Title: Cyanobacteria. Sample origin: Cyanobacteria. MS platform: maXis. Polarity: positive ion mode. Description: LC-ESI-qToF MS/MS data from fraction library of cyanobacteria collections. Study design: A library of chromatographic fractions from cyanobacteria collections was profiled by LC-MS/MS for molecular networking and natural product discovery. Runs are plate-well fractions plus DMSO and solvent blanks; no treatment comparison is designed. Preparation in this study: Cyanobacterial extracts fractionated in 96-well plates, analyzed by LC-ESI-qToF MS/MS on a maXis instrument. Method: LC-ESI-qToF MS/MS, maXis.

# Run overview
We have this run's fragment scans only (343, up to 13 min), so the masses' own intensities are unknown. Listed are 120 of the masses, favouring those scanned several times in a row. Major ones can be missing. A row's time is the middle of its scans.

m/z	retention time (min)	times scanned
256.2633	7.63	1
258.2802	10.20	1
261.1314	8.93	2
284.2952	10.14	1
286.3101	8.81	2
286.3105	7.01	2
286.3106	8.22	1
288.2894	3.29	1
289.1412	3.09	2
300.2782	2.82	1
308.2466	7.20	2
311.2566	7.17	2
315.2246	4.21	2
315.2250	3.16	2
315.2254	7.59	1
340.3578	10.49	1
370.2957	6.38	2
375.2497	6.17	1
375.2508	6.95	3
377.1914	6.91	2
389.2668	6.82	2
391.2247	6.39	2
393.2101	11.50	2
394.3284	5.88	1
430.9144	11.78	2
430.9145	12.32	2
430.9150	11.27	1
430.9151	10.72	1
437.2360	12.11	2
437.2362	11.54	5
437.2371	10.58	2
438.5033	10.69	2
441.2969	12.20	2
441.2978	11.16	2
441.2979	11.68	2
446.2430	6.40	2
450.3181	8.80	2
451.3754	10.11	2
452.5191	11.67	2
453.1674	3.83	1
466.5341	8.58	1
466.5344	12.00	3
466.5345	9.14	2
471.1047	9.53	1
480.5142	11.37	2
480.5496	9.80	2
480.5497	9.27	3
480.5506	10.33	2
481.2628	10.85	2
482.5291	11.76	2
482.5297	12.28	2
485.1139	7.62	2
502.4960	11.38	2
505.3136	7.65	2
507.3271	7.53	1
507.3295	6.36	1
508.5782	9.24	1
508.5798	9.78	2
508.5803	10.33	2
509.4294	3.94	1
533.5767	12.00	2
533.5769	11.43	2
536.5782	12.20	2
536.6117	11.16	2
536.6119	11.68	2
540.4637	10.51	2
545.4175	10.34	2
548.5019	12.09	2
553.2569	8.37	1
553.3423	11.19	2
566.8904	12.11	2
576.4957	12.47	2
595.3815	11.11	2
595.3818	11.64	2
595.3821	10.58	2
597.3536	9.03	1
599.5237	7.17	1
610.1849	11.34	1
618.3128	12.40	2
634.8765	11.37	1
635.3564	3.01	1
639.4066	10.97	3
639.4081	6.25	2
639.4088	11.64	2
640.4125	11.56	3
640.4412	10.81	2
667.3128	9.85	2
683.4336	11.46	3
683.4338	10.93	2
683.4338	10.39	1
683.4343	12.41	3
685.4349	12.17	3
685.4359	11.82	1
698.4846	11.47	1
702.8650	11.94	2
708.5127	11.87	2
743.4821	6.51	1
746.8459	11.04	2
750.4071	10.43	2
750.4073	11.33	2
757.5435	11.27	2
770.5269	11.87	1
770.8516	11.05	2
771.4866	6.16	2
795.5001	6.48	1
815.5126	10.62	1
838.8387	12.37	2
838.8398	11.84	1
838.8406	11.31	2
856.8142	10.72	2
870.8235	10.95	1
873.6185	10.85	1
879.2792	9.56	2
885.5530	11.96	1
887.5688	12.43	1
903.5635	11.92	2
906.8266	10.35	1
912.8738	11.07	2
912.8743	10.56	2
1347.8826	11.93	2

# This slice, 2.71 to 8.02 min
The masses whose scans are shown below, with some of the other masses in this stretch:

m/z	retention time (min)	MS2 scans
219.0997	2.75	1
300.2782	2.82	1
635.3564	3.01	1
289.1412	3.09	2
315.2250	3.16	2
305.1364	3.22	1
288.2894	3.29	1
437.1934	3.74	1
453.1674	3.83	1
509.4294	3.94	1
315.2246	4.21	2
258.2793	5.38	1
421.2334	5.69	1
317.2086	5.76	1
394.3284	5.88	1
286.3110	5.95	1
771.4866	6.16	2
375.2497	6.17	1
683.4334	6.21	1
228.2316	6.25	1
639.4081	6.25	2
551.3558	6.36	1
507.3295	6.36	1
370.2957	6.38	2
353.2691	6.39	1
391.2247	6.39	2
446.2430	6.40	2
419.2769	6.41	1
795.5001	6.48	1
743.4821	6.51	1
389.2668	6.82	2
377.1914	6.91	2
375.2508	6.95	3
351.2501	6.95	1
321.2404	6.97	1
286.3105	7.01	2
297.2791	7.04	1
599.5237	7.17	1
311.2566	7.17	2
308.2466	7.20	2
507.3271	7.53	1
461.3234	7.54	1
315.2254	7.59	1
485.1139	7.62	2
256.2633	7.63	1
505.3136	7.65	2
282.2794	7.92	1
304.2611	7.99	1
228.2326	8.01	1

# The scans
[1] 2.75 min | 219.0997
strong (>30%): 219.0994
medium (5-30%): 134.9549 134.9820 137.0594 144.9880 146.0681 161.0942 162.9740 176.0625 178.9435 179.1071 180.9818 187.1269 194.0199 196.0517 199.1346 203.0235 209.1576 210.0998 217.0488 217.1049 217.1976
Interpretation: Ion formula C11H16NaO3+; adduct and structure open. Another ion of the same compound would help confirm this.

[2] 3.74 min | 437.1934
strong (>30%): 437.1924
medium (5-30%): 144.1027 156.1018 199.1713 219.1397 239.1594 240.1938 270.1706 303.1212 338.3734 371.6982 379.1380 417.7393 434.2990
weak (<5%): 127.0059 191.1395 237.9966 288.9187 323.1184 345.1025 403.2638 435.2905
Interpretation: Best ion formula, uncertain: C24H30NaO6+. Another ion of the same compound would help confirm this.

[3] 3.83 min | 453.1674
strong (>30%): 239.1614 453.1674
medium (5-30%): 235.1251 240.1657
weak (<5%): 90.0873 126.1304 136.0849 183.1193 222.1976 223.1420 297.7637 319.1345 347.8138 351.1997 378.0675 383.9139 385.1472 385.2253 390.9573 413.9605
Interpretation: Best ion formula, uncertain: C24H30KO6+. Another ion of the same compound would help confirm this.
Annotated peaks: m/z 239.1614 C14H23O3+; m/z 453.1674 C24H30KO6+ (precursor)

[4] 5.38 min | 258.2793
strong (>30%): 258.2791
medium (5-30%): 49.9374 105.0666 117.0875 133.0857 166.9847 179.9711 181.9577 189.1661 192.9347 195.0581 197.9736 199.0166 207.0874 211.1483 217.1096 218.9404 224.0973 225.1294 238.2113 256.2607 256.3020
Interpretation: Best ion formula, uncertain: C16H36NO+. A better scan would help confirm this.

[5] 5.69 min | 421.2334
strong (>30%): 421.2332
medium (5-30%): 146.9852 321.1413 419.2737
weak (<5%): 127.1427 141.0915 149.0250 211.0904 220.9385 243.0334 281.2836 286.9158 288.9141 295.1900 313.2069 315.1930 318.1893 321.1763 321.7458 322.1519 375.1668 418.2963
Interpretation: [M+Na]+ of C18H39O7P; best candidate, uncertain: Tri(butoxyethyl)phosphate, CCCCOCCOP(=O)(OCCOCCCC)OCCOCCCC.

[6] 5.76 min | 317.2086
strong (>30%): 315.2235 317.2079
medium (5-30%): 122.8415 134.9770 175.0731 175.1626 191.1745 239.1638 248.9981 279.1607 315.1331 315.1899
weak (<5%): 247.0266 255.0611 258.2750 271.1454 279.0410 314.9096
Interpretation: Best ion formula, uncertain: C20H29O3+. A better scan would help confirm this.

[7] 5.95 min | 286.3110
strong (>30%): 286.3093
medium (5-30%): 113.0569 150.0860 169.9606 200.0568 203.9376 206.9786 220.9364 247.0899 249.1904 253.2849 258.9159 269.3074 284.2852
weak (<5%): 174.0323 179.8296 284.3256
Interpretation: Best ion formula, uncertain: C18H40NO+. A better scan would help confirm this.

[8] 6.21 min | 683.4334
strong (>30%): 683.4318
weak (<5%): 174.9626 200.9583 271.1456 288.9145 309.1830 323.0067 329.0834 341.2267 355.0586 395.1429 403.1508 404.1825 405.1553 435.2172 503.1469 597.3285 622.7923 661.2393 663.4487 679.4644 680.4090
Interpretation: Best ion formula, uncertain: C35H64NaO11+. Another ion of the same compound would help confirm this.

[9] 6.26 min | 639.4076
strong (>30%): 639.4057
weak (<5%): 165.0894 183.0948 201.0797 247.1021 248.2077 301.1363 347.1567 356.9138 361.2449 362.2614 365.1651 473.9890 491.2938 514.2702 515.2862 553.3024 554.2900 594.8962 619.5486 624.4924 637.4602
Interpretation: Best ion formula, uncertain: C33H60NaO10+. Another ion of the same compound would help confirm this.

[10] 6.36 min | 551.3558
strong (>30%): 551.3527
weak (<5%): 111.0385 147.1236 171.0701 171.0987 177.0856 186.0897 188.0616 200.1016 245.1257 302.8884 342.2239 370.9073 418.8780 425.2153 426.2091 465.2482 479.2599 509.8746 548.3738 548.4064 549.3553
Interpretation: Best ion formula, uncertain: C29H52NaO8+. Another ion of the same compound would help confirm this.

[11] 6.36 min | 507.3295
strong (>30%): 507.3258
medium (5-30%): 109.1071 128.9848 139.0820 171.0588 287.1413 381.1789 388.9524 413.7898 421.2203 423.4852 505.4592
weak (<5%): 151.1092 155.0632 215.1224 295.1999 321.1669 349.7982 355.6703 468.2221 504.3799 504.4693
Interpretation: Best ion formula, uncertain: C29H47O7+. A better scan would help confirm this.

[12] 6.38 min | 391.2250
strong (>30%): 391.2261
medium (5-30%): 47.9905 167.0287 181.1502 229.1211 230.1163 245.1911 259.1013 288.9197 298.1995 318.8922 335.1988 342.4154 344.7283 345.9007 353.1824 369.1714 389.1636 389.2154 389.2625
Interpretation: Best ion formula, uncertain: C21H36KO4+. Another ion of the same compound would help confirm this.

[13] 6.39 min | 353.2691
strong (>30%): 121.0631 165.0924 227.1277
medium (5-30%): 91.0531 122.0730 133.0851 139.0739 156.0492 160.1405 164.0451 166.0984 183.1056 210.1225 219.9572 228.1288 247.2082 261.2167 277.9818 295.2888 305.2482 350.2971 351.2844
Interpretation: Best ion formula, uncertain: C21H37O4+.
Annotated peaks: m/z 91.0531 C7H7+; m/z 121.0631 C8H9O+; m/z 139.0739 C8H11O2+; m/z 165.0924 C10H13O2+ (C11H24O2 lost); m/z 227.1277 C12H19O4+ (C9H18 lost); m/z 247.2082 C17H27O+ (C4H10O3 lost); m/z 305.2482 C20H33O2+ (CH4O2 lost)

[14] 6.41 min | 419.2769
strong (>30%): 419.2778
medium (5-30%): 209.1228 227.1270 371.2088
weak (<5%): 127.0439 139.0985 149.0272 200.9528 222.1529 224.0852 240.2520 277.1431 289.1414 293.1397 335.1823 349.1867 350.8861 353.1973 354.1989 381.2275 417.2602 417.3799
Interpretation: Ion formula C23H40NaO5+; adduct and structure open. Another ion of the same compound would help confirm this.

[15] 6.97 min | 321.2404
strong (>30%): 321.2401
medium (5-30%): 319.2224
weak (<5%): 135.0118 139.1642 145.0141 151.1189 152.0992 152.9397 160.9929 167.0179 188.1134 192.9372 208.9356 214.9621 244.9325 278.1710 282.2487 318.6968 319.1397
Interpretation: Best ion formula, uncertain: C20H33O3+. A better scan would help confirm this.

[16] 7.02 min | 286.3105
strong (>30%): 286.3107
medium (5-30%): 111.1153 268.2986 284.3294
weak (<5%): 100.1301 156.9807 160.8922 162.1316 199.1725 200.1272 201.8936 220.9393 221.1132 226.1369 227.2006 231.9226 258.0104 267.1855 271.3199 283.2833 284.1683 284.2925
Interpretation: Ion formula C18H40NO+; adduct and structure open. A better scan would help confirm this.

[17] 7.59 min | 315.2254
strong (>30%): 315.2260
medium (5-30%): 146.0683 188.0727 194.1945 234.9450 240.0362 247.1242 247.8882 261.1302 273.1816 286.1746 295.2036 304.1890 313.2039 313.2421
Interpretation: Best ion formula, uncertain: C14H32N2NaO4+. Another ion of the same compound would help confirm this.

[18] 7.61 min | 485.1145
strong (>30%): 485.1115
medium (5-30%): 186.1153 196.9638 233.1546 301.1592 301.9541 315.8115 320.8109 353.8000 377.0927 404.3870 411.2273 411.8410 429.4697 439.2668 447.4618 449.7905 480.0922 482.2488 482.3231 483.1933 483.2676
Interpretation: Best ion formula, uncertain: C23H21F3N2NaO3S+. Another ion of the same compound would help confirm this.

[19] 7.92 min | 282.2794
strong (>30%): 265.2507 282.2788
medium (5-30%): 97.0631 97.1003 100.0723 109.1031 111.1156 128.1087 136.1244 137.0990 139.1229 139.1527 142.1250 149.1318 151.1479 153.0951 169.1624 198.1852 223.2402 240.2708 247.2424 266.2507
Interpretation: A weak lead: FA 18:1 amide, C18H35NO, [M+H]+.
Annotated peaks: m/z 97.0631 C6H9O+ (C12H27N lost); m/z 97.1003 C7H13+ (C11H23NO lost); m/z 111.1156 C8H15+ (C10H21NO lost); m/z 128.1087 C7H14NO+ (C11H22 lost); m/z 149.1318 C11H17+; m/z 151.1479 C11H19+ (C7H17NO lost); m/z 198.1852 C12H24NO+ (C6H12 lost); m/z 223.2402 C16H31+ (C2H5NO lost); m/z 240.2708 C16H34N+ (C2H2O lost); m/z 247.2424 C18H31+ (H2O + NH3 lost); m/z 265.2507 C18H33O+ (NH3 lost); m/z 266.2507 C17H32NO+ (CH4 lost); m/z 282.2788 C18H36NO+ (precursor)

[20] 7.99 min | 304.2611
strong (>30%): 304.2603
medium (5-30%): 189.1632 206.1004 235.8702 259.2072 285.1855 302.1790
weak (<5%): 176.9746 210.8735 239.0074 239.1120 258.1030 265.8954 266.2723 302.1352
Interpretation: Elutes with scan 19, and the two masses fit one molecule, C18H35NO, as [M+H]+ there and [M+Na]+ here. The ion is then C18H35NNaO+.

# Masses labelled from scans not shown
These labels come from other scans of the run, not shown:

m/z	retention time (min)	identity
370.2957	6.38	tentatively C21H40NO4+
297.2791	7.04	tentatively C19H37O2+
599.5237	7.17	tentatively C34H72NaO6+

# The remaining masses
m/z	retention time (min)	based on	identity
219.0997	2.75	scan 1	probably C11H16NaO3+
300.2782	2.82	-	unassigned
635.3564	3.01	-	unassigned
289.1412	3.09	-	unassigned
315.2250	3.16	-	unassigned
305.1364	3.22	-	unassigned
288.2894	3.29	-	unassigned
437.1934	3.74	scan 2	tentatively C24H30NaO6+
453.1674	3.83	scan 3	tentatively C24H30KO6+
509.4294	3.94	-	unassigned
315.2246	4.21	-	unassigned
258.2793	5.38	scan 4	tentatively C16H36NO+
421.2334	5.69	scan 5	tentatively Tri(butoxyethyl)phosphate, C18H39O7P [M+Na]+, usually a lab contaminant
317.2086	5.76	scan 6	tentatively C20H29O3+
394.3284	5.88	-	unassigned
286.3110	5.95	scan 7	tentatively C18H40NO+
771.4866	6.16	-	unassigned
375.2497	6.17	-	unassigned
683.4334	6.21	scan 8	tentatively C35H64NaO11+
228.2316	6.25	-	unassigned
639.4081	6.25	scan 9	tentatively C33H60NaO10+
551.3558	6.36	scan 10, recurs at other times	tentatively C29H52NaO8+ (perhaps background, or a peak's tail)
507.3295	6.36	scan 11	tentatively C29H47O7+
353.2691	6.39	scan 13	tentatively C21H37O4+
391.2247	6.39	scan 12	tentatively C21H36KO4+
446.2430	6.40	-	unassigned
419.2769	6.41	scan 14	probably C23H40NaO5+
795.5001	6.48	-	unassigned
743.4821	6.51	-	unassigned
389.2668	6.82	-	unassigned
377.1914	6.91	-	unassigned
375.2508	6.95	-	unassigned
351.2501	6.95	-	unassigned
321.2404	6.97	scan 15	tentatively C20H33O3+
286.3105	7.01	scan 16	probably C18H40NO+
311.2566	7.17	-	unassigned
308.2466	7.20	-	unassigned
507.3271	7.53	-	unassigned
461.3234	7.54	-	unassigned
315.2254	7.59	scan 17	tentatively C14H32N2NaO4+
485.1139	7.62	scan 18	tentatively C23H21F3N2NaO3S+
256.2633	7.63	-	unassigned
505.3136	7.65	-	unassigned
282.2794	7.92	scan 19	tentatively FA 18:1 amide, C18H35NO [M+H]+, usually a lab contaminant
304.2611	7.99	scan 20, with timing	probably [M+Na]+ of the molecule that gives 282.2794 (tentatively FA 18:1 amide), usually a lab contaminant
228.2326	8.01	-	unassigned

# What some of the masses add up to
- At 7.92 min, 2 masses probably come from one molecule, tentatively FA 18:1 amide (C18H35NO), usually a lab contaminant: 282.2794 [M+H]+ and 304.2611 [M+Na]+.